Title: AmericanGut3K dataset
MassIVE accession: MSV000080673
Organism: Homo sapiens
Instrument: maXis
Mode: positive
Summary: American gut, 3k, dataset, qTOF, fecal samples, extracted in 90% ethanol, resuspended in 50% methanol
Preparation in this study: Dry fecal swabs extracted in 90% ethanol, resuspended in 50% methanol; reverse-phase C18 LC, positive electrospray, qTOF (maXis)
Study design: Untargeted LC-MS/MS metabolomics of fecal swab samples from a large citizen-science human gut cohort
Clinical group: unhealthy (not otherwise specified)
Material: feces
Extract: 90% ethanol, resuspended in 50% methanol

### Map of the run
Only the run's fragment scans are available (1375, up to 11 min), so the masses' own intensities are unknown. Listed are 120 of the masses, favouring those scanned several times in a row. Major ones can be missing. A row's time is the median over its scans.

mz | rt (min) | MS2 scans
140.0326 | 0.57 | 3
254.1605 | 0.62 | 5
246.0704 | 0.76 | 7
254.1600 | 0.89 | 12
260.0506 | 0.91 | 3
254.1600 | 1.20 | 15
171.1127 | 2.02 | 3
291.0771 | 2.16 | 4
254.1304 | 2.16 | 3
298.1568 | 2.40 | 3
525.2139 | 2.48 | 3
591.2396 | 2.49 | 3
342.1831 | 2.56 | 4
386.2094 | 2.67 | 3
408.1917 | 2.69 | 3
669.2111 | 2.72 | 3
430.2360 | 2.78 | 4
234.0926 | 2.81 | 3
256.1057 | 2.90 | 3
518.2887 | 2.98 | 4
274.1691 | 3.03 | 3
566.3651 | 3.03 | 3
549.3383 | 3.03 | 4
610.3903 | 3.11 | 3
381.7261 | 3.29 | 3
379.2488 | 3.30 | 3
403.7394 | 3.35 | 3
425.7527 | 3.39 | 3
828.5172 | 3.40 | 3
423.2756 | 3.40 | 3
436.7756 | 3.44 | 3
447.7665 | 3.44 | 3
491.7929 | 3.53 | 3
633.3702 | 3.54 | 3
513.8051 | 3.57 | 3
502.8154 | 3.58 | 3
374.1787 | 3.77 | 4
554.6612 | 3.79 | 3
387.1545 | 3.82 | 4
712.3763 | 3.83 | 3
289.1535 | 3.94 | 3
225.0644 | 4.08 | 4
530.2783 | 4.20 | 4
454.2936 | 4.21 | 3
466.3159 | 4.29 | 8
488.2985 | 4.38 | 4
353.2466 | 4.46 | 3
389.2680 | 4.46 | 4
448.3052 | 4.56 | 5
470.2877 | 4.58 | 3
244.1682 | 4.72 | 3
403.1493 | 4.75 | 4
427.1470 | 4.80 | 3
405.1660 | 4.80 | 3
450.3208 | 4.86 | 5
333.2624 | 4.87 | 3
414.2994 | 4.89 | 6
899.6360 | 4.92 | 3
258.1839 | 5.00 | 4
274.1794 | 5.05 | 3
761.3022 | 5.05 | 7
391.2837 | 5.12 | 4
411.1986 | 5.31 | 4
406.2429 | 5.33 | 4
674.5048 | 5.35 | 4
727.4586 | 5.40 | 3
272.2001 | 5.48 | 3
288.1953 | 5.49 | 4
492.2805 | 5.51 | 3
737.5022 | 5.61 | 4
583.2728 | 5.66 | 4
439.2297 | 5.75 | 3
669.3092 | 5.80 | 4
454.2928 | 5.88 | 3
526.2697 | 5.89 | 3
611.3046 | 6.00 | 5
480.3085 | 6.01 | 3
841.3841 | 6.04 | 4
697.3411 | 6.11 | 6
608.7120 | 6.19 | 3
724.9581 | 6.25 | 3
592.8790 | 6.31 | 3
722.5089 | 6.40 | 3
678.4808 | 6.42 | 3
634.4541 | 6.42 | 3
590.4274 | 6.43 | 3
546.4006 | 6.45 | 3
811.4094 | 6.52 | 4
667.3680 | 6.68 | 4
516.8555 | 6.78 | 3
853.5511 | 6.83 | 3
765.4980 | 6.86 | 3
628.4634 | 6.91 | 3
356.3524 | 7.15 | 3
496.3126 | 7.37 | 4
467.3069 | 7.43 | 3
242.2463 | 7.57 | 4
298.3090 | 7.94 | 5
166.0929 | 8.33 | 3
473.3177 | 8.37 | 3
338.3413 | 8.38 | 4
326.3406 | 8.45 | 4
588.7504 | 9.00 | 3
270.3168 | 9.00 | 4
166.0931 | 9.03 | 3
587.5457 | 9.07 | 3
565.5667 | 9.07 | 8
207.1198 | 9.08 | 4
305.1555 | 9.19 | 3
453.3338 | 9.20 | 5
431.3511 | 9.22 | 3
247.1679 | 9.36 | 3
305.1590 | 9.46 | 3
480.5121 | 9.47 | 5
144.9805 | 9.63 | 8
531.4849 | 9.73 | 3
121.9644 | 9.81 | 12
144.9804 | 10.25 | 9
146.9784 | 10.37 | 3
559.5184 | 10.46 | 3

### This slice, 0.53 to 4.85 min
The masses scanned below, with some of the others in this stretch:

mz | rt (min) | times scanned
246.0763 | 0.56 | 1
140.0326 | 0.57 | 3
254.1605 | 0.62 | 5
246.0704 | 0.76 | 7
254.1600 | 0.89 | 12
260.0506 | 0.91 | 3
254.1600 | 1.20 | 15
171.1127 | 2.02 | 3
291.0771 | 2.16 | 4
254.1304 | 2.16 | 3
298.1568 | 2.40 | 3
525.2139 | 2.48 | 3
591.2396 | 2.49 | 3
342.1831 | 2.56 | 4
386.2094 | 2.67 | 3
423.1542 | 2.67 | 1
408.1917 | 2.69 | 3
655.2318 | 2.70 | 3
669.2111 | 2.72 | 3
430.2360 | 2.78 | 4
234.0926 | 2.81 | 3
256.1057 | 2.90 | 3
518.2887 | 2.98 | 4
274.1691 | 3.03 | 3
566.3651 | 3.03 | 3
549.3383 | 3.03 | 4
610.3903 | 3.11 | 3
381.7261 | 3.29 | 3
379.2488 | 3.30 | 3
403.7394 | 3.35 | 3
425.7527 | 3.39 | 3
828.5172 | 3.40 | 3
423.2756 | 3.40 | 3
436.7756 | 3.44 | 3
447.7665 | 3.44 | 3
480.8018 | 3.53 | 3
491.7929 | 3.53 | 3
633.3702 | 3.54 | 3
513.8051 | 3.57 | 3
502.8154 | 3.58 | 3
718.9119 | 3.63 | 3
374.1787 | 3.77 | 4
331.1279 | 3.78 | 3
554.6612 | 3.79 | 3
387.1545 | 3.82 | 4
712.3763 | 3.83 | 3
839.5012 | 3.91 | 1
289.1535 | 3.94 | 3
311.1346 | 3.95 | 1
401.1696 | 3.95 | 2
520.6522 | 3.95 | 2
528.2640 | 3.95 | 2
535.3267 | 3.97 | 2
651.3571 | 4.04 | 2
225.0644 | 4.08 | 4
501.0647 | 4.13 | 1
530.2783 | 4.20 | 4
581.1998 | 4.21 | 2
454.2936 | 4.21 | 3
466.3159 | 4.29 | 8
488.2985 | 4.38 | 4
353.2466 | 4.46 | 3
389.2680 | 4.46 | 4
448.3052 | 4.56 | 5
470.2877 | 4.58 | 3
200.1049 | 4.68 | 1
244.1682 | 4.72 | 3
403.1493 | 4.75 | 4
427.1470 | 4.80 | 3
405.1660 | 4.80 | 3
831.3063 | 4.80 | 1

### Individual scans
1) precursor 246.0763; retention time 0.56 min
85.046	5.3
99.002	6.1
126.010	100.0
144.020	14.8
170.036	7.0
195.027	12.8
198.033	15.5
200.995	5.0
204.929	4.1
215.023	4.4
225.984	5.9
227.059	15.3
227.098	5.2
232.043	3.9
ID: Candidate ion formulas, none certain: C13H12NO4+ 0.41. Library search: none.

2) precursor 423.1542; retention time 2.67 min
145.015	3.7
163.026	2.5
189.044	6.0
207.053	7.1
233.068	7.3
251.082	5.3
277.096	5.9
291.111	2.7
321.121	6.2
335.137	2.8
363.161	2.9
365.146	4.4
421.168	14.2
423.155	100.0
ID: Mass differences fit C5H8O4 to 291.111, C6H10O4 to 277.096. Formula: undetermined. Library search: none.

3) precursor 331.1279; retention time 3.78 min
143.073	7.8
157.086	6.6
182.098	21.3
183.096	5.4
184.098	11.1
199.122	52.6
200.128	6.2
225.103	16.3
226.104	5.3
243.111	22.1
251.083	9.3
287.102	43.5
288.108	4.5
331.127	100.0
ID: Best ion formula, uncertain: C17H19N2O5+. Another ion of the same compound would help confirm this. (p = 0.68).
Assigned peaks: 331.127 precursor; 287.102 C15H15N2O4+ loss of C2H4O; 243.111 C14H15N2O2+ loss of C3H4O3; 225.103 C14H13N2O+; 199.122 C13H15N2+; 184.098 C12H12N2+•; 157.086 C8H13O3+; 143.073 C10H9N+•

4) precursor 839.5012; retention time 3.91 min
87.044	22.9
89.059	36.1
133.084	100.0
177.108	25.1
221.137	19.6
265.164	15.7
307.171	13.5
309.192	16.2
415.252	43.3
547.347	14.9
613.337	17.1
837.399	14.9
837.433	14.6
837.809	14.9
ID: Small ions: 89.059 C4H9O2+, 87.044 C4H7O2+. Formula: undetermined. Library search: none.

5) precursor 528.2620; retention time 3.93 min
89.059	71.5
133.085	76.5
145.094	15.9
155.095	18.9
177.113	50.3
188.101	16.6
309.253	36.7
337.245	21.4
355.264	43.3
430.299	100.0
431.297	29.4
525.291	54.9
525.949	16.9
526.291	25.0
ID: Best ion formula, uncertain: C26H42NO8S+. (p = 0.57).
Assigned peaks: 133.085 C6H13O3+; 89.059 C4H9O2+

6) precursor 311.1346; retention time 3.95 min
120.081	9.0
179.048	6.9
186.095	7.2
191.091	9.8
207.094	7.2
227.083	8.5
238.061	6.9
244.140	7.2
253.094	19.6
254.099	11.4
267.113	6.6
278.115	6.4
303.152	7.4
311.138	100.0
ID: Best ion formula, uncertain: C16H20N2NaO3+. Another ion of the same compound would help confirm this.

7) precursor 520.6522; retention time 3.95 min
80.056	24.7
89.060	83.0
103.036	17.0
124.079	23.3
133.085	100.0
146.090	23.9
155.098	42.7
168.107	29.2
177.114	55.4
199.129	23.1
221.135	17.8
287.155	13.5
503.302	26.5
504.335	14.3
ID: Small ions: 89.060 C4H9O2+. Formula: undetermined. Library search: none.

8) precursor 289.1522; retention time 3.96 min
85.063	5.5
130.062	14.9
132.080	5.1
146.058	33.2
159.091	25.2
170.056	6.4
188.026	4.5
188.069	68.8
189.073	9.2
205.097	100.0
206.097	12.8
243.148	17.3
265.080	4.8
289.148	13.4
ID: Likely Trp-C5:0, CCCCC(=O)NC(Cc1c[nH]c2ccccc12)C(=O)O or a close isomer (C16H20N2O3, [M+H]+). (p = 0.87). Class: Carboxylic acids and derivatives.
Structure candidates for C16H20N2O3 [M+H]+, most likely first: 18% Trp-C5:0, CCCCC(=O)NC(Cc1c[nH]c2ccccc12)C(=O)O; 9% 3-(1H-indol-3-yl)-2-(3-methylbutanoylamino)propanoic acid, CC(C)CC(=O)NC(Cc1c[nH]c2ccccc12)C(=O)O (in silico); 5% N-(2-methylbutanoyl)-tryptophan, CCC(C)C(=O)NC(Cc1c[nH]c2ccccc12)C(=O)O; 68% other
Assigned peaks: 243.148 C15H19N2O+ loss of CH2O2; 206.097 C15H12N+; 205.097 C11H13N2O2+ loss of C5H8O; 159.091 C10H11N2+; 132.080 C9H10N+

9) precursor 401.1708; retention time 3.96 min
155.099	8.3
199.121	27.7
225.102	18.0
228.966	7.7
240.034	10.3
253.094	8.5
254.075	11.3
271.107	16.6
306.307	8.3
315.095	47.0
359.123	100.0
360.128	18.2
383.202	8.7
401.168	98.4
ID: Best ion formula, uncertain: C21H25N2O6+. (p = 0.66).
Assigned peaks: 401.168 precursor; 359.123 C18H19N2O6+ loss of C3H6; 315.095 C16H15N2O5+ loss of C5H10O; 271.107 C15H15N2O3+; 225.102 C14H13N2O+; 199.121 C13H15N2+

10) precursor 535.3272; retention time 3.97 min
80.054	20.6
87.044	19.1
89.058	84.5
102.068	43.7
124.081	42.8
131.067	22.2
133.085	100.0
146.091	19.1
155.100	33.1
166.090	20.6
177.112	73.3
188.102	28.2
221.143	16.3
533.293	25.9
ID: Best ion formula, uncertain: C30H47O8+. A better scan would help confirm this.

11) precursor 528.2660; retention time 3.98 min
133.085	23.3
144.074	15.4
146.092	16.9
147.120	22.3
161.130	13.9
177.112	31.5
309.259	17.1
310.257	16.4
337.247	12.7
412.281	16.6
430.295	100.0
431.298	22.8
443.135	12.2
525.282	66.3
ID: Best ion formula, uncertain: C26H42NO8S+. A better scan would help confirm this. (p = 0.66).
Assigned peaks: 430.295 C26H40NO4+ loss of H2O4S; 412.281 C23H40O6+•; 310.257 C19H36NS+; 309.259 C20H37S+; 147.120 C8H19S+; 133.085 C6H13O3+

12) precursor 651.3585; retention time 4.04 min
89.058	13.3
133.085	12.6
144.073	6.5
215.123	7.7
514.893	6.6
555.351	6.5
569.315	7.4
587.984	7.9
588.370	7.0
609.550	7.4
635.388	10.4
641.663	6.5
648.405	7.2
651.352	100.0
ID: Best ion formula, uncertain: C29H56NaO14+. Another ion of the same compound would help confirm this.

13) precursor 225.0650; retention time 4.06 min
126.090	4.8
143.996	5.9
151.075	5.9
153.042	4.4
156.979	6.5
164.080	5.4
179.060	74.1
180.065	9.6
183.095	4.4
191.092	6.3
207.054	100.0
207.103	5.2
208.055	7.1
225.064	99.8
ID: [M+H]+ of C13H8N2O2, probably phenazine-1-carboxylic acid, O=C(O)c1cccc2nc3ccccc3nc12. (p = 0.88). Class: Diazanaphthalenes. A better scan would help confirm this.
Structure candidates for C13H8N2O2 [M+H]+, most likely first: 88% phenazine-1-carboxylic acid, O=C(O)c1cccc2nc3ccccc3nc12; 12% other
Assigned peaks: 225.064 precursor; 207.054 C13H7N2O+ loss of H2O; 179.060 C12H7N2+ loss of CH2O2

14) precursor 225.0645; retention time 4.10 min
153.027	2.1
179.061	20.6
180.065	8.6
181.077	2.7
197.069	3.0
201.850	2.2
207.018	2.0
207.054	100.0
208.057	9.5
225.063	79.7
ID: Mass differences fit H2O to 207.054. Candidate ion formulas, none certain: C13H9N2O2+ 0.66. The first would be C13H8N2O2 as [M+H]+. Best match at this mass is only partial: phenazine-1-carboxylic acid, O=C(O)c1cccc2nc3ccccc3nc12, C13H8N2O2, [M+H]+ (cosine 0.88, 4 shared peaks).

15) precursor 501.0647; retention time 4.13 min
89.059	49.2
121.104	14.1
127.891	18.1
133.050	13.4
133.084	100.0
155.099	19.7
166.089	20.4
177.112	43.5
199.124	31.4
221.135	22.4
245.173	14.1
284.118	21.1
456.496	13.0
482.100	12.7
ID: Small ions: 89.059 C4H9O2+. Formula: undetermined. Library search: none.

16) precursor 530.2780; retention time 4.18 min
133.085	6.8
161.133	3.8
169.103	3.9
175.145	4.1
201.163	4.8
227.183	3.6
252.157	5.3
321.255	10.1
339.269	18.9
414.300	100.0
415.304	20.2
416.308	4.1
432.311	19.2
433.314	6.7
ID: Likely glycodeoxycholic acid 3-sulfate, CC(CCC(=O)NCC(=O)O)C1CCC2C3CCC4CC(OS(=O)(=O)O)CCC4(C)C3CC(O)C12C or a close isomer (C26H43NO8S, [M+H]+). (p = 0.77).
Structure candidates for C26H43NO8S [M+H]+, most likely first: 36% glycodeoxycholic acid 3-sulfate, CC(CCC(=O)NCC(=O)O)C1CCC2C3CCC4CC(OS(=O)(=O)O)CCC4(C)C3CC(O)C12C; 8% CC(CCC(=O)NCC(=O)O)C1CCC2C3C(O)CC4CC(OS(=O)(=O)O)CCC4(C)C3CCC12C; 5% glycochenodeoxycholic acid 7-sulfate, CC(CCC(=O)NCC(=O)O)C1CCC2C3C(OS(=O)(=O)O)CC4CC(O)CCC4(C)C3CCC12C; 51% other
Assigned peaks: 432.311 C26H42NO4+ loss of H2O4S; 414.300 C23H44NO3S+; 321.255 C24H33+; 252.157 C14H22NO3+; 201.163 C15H21+; 133.085 C6H13O3+

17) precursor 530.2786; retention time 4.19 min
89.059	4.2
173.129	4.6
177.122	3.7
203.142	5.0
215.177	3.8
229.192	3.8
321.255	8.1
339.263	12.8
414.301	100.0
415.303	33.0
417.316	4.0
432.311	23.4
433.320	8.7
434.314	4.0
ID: Likely glycodeoxycholic acid 3-sulfate, CC(CCC(=O)NCC(=O)O)C1CCC2C3CCC4CC(OS(=O)(=O)O)CCC4(C)C3CC(O)C12C or a close isomer (C26H43NO8S, [M+H]+). (p = 0.77).
Structure candidates for C26H43NO8S [M+H]+, most likely first: 36% glycodeoxycholic acid 3-sulfate, CC(CCC(=O)NCC(=O)O)C1CCC2C3CCC4CC(OS(=O)(=O)O)CCC4(C)C3CC(O)C12C; 8% CC(CCC(=O)NCC(=O)O)C1CCC2C3C(O)CC4CC(OS(=O)(=O)O)CCC4(C)C3CCC12C; 5% glycochenodeoxycholic acid 7-sulfate, CC(CCC(=O)NCC(=O)O)C1CCC2C3C(OS(=O)(=O)O)CC4CC(O)CCC4(C)C3CCC12C; 51% other
Assigned peaks: 432.311 C26H42NO4+ loss of H2O4S; 414.301 C23H44NO3S+; 321.255 C24H33+; 203.142 C14H19O+; 89.059 C4H9O2+

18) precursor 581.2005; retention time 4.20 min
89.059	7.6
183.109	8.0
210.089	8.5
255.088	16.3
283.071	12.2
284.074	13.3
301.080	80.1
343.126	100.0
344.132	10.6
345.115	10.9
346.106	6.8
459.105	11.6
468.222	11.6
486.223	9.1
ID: Best ion formula, uncertain: C26H33N2O13+. A better scan would help confirm this. (p = 0.72).
Structure candidates for C26H32N2O13 [M+H]+, most likely first: 12% CC1=C(C(=O)OCCOC2OC(C(=O)O)C(O)C(O)C2O)C(c2cccc([N+](=O)[O-])c2)C(C(=O)OC(C)C)=C(C)N1 (in silico); 88% other
Assigned peaks: 344.132 C15H22NO8+; 301.080 C15H13N2O5+; 283.071 C15H11N2O4+; 255.088 C15H13NO3+•; 89.059 C4H9O2+

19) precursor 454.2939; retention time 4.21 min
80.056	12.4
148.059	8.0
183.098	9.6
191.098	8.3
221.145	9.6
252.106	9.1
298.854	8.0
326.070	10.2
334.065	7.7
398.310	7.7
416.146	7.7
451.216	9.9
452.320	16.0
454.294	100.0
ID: Best ion formula, uncertain: C26H41NNaO4+. Another ion of the same compound would help confirm this.

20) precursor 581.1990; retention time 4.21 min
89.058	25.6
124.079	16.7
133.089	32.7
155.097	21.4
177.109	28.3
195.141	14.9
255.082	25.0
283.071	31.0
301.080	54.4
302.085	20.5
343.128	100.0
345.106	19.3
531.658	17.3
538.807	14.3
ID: C26H33N2O13+; most likely C26H32N2O13 as [M+H]+. No structure assigned. (p = 0.74).
Structure candidates for C26H32N2O13 [M+H]+, most likely first: 20% CC1=C(C(=O)OCCOC2OC(C(=O)O)C(O)C(O)C2O)C(c2cccc([N+](=O)[O-])c2)C(C(=O)OC(C)C)=C(C)N1 (in silico); 80% other
Assigned peaks: 345.106 C17H17N2O6+; 343.128 C18H19N2O5+; 301.080 C15H13N2O5+; 283.071 C15H11N2O4+; 255.082 C7H15N2O8+; 133.089 C9H11N+•

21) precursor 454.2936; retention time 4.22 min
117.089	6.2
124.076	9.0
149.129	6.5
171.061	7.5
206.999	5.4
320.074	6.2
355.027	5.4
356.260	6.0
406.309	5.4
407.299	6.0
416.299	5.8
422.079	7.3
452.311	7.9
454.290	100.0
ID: Best ion formula, uncertain: C26H41NNaO4+. Another ion of the same compound would help confirm this.

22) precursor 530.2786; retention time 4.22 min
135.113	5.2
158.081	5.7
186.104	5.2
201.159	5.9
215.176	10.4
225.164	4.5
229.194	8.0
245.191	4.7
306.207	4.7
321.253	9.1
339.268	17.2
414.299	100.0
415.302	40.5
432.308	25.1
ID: Composition C26H44NO8S+; not identified further.

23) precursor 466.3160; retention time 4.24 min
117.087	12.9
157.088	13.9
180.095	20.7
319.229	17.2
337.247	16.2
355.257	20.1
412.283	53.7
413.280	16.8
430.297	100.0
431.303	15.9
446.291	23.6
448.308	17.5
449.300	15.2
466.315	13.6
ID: C26H44NO6+; most likely C26H43NO6 as [M+H]+. No structure assigned.

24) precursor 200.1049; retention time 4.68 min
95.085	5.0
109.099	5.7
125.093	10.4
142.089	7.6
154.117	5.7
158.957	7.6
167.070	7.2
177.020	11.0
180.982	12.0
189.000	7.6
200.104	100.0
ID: Best ion formula, uncertain: C11H15NNaO+. Another ion of the same compound would help confirm this.

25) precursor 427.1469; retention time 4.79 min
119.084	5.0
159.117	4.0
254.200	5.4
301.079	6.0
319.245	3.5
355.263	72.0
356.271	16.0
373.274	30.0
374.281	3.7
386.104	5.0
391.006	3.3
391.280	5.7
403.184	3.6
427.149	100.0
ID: Composition C20H24N2NaO7+; not identified further. Another ion of the same compound would help confirm this. Some main peaks are unassigned, so the spectrum may be mixed.

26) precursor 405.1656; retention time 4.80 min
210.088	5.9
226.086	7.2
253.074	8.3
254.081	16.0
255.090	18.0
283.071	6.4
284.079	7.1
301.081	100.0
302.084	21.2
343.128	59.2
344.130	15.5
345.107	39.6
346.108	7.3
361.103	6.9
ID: C20H25N2O7+; most likely C20H24N2O7 as [M+H]+. No structure assigned. (p = 0.98).
Structure candidates for C20H24N2O7 [M+H]+, most likely first: 18% CC1=C(C(=O)OCCO)C(c2cccc([N+](=O)[O-])c2)C(C(=O)OC(C)C)=C(C)N1; 3% CCCOC(=O)C1=C(C)NC(C)=C(C(=O)OCCO)C1c1cccc([N+](=O)[O-])c1 (in silico); 79% other
Assigned peaks: 361.103 C17H17N2O7+ loss of C3H8; 345.107 C17H17N2O6+ loss of C3H8O; 343.128 C18H19N2O5+ loss of C2H6O2; 301.081 C15H13N2O5+; 255.090 C18H11N2+; 254.081 C15H12NO3+; 226.086 C14H12NO2+

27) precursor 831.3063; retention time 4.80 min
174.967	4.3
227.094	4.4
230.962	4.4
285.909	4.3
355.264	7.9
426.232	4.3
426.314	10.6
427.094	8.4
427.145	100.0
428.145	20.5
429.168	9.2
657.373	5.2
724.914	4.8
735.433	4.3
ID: Elutes with scan 26, and together they fit one molecule, C20H24N2O7, as [M+H]+ there and [2M+Na]+ here. Tentatively CC1=NC(C)=C(C(=O)OCCO)C(c2cccc([N+](=O)[O-])c2)C1C(=O)OC(C)C or a related isomer (C20H24N2O7, [2M+Na]+). Another ion of the same compound would help confirm this. (p = 0.51).
Assigned peaks: 426.232 C18H36NO10+; 355.264 C24H35O2+

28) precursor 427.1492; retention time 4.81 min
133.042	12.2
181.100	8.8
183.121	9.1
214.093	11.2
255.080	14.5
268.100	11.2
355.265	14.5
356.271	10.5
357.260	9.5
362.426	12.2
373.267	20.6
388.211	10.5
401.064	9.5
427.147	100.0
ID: Appears at about the same time as scan 27, and the two masses fit one molecule, C20H24N2O7, as [2M+Na]+ there and [M+Na]+ here. That would make the ion C20H24N2NaO7+.

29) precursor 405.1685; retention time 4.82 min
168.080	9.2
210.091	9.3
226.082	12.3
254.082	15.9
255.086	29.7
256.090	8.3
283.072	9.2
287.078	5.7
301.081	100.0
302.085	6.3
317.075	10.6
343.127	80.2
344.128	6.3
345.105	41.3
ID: Appears at about the same time as scan 27, and the two masses fit one molecule, C20H24N2O7, as [2M+Na]+ there and [M+H]+ here. That would make the ion C20H25N2O7+.
Structure candidates for C20H24N2O7 [M+H]+, most likely first: 18% CC1=C(C(=O)OCCO)C(c2cccc([N+](=O)[O-])c2)C(C(=O)OC(C)C)=C(C)N1; 3% CCCOC(=O)C1=C(C)NC(C)=C(C(=O)OCCO)C1c1cccc([N+](=O)[O-])c1 (in silico); 79% other
Assigned peaks: 345.105 C17H17N2O6+ loss of C3H8O; 343.127 C18H19N2O5+ loss of C2H6O2; 317.075 C15H13N2O6+ loss of C5H12O; 301.081 C15H13N2O5+; 255.086 C12H15O6+; 254.082 C15H12NO3+; 226.082 C11H14O5+•; 210.091 C14H12NO+; 168.080 C12H10N+

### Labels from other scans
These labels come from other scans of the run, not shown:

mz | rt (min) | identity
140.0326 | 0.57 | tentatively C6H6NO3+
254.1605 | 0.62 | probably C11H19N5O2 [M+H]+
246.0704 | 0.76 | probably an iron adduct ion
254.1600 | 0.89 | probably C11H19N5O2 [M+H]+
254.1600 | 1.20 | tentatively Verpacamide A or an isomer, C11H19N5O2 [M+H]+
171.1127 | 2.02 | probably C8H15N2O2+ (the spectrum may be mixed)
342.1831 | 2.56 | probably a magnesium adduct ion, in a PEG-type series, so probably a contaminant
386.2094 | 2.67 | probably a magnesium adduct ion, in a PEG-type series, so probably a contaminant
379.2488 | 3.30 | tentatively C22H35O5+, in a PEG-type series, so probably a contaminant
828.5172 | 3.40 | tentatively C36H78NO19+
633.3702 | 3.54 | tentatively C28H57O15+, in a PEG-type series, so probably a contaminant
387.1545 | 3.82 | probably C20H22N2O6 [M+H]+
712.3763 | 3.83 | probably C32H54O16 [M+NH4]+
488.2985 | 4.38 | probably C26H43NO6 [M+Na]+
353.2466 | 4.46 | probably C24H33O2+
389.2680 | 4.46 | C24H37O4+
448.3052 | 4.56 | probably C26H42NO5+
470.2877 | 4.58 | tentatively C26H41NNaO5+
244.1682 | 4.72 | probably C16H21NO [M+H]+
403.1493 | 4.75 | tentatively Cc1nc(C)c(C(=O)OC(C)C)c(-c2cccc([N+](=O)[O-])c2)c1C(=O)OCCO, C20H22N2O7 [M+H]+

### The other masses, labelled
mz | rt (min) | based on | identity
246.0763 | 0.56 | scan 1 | unassigned
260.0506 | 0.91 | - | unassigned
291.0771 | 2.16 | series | likely a PEG-type polymer or detergent, in a series 44.026 Da apart in neutral mass
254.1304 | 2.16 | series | likely a PEG-type polymer or detergent, in a series 44.026 Da apart in neutral mass
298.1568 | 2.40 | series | likely a PEG-type polymer or detergent, in a series 44.026 Da apart in neutral mass
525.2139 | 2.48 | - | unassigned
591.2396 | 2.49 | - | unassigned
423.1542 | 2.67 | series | likely a PEG-type polymer or detergent, in a series 44.026 Da apart in neutral mass
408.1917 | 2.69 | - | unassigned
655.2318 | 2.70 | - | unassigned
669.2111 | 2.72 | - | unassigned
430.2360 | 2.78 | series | likely a PEG-type polymer or detergent, in a series 44.026 Da apart in neutral mass
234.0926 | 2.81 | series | likely a PEG-type polymer or detergent, in a series 44.026 Da apart in neutral mass
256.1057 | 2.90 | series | likely a PEG-type polymer or detergent, in a series 44.026 Da apart in neutral mass
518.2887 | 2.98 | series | likely a PEG-type polymer or detergent, in a series 44.026 Da apart in neutral mass
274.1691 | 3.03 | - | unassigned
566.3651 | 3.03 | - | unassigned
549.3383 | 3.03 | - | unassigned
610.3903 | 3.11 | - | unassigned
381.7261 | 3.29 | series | likely a PEG-type polymer or detergent, in a series 44.026 Da apart in neutral mass
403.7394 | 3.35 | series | likely a PEG-type polymer or detergent, in a series 44.026 Da apart in neutral mass
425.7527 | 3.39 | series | likely a PEG-type polymer or detergent, in a series 44.026 Da apart in neutral mass
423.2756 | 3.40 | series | likely a PEG-type polymer or detergent, in a series 44.026 Da apart in neutral mass
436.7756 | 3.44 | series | likely a PEG-type polymer or detergent, in a series 44.026 Da apart in neutral mass
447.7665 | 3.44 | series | likely a PEG-type polymer or detergent, in a series 44.026 Da apart in neutral mass
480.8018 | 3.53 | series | likely a PEG-type polymer or detergent, in a series 44.026 Da apart in neutral mass
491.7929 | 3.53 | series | likely a PEG-type polymer or detergent, in a series 44.026 Da apart in neutral mass
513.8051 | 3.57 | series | likely a PEG-type polymer or detergent, in a series 44.026 Da apart in neutral mass
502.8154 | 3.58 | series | likely a PEG-type polymer or detergent, in a series 44.026 Da apart in neutral mass
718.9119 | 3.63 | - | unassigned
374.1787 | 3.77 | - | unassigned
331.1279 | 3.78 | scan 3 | tentatively C17H19N2O5+
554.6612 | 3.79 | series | likely a PEG-type polymer or detergent, in a series 44.026 Da apart in neutral mass
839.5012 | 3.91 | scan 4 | unassigned
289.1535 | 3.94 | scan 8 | likely Trp-C5:0 or an isomer, C16H20N2O3 [M+H]+
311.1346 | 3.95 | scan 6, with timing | probably [M+Na]+ of the molecule that gives 289.1535 (likely Trp-C5:0 or an isomer)
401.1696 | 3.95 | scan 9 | tentatively C21H25N2O6+
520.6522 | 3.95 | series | likely a PEG-type polymer or detergent, in a series 44.026 Da apart in neutral mass
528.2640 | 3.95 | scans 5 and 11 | tentatively C26H42NO8S+
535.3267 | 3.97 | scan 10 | tentatively C30H47O8+, in a PEG-type series, so probably a contaminant
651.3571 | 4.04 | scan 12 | tentatively C29H56NaO14+
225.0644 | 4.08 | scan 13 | likely phenazine-1-carboxylic acid, C13H8N2O2 [M+H]+
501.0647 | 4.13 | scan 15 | unassigned
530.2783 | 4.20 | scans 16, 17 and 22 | likely glycodeoxycholic acid 3-sulfate or an isomer, C26H43NO8S [M+H]+
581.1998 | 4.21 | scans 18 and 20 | probably C26H32N2O13 [M+H]+
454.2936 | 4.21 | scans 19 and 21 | tentatively C26H41NNaO4+
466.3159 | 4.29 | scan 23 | probably C26H43NO6 [M+H]+
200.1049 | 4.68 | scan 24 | tentatively C11H15NNaO+
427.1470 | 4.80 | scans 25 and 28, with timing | probably [M+Na]+ of the molecule that gives 831.3063 (C20H24N2O7)
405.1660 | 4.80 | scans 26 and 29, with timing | probably [M+H]+ of the molecule that gives 831.3063 (C20H24N2O7)
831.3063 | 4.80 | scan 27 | tentatively CC1=NC(C)=C(C(=O)OCCO)C(c2cccc([N+](=O)[O-])c2)C1C(=O)OC(C)C or an isomer, C20H24N2O7 [2M+Na]+

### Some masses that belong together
- At 3.94 min, 2 masses probably come from one molecule, likely Trp-C5:0 or an isomer (C16H20N2O3): 289.1535 [M+H]+ and 311.1346 [M+Na]+.
- At 4.80 min, 3 masses probably come from one molecule, tentatively CC1=NC(C)=C(C(=O)OCCO)C(c2cccc([N+](=O)[O-])c2)C1C(=O)OC(C)C or an isomer (C20H24N2O7): 831.3063 [2M+Na]+, 405.1660 [M+H]+ and 427.1470 [M+Na]+.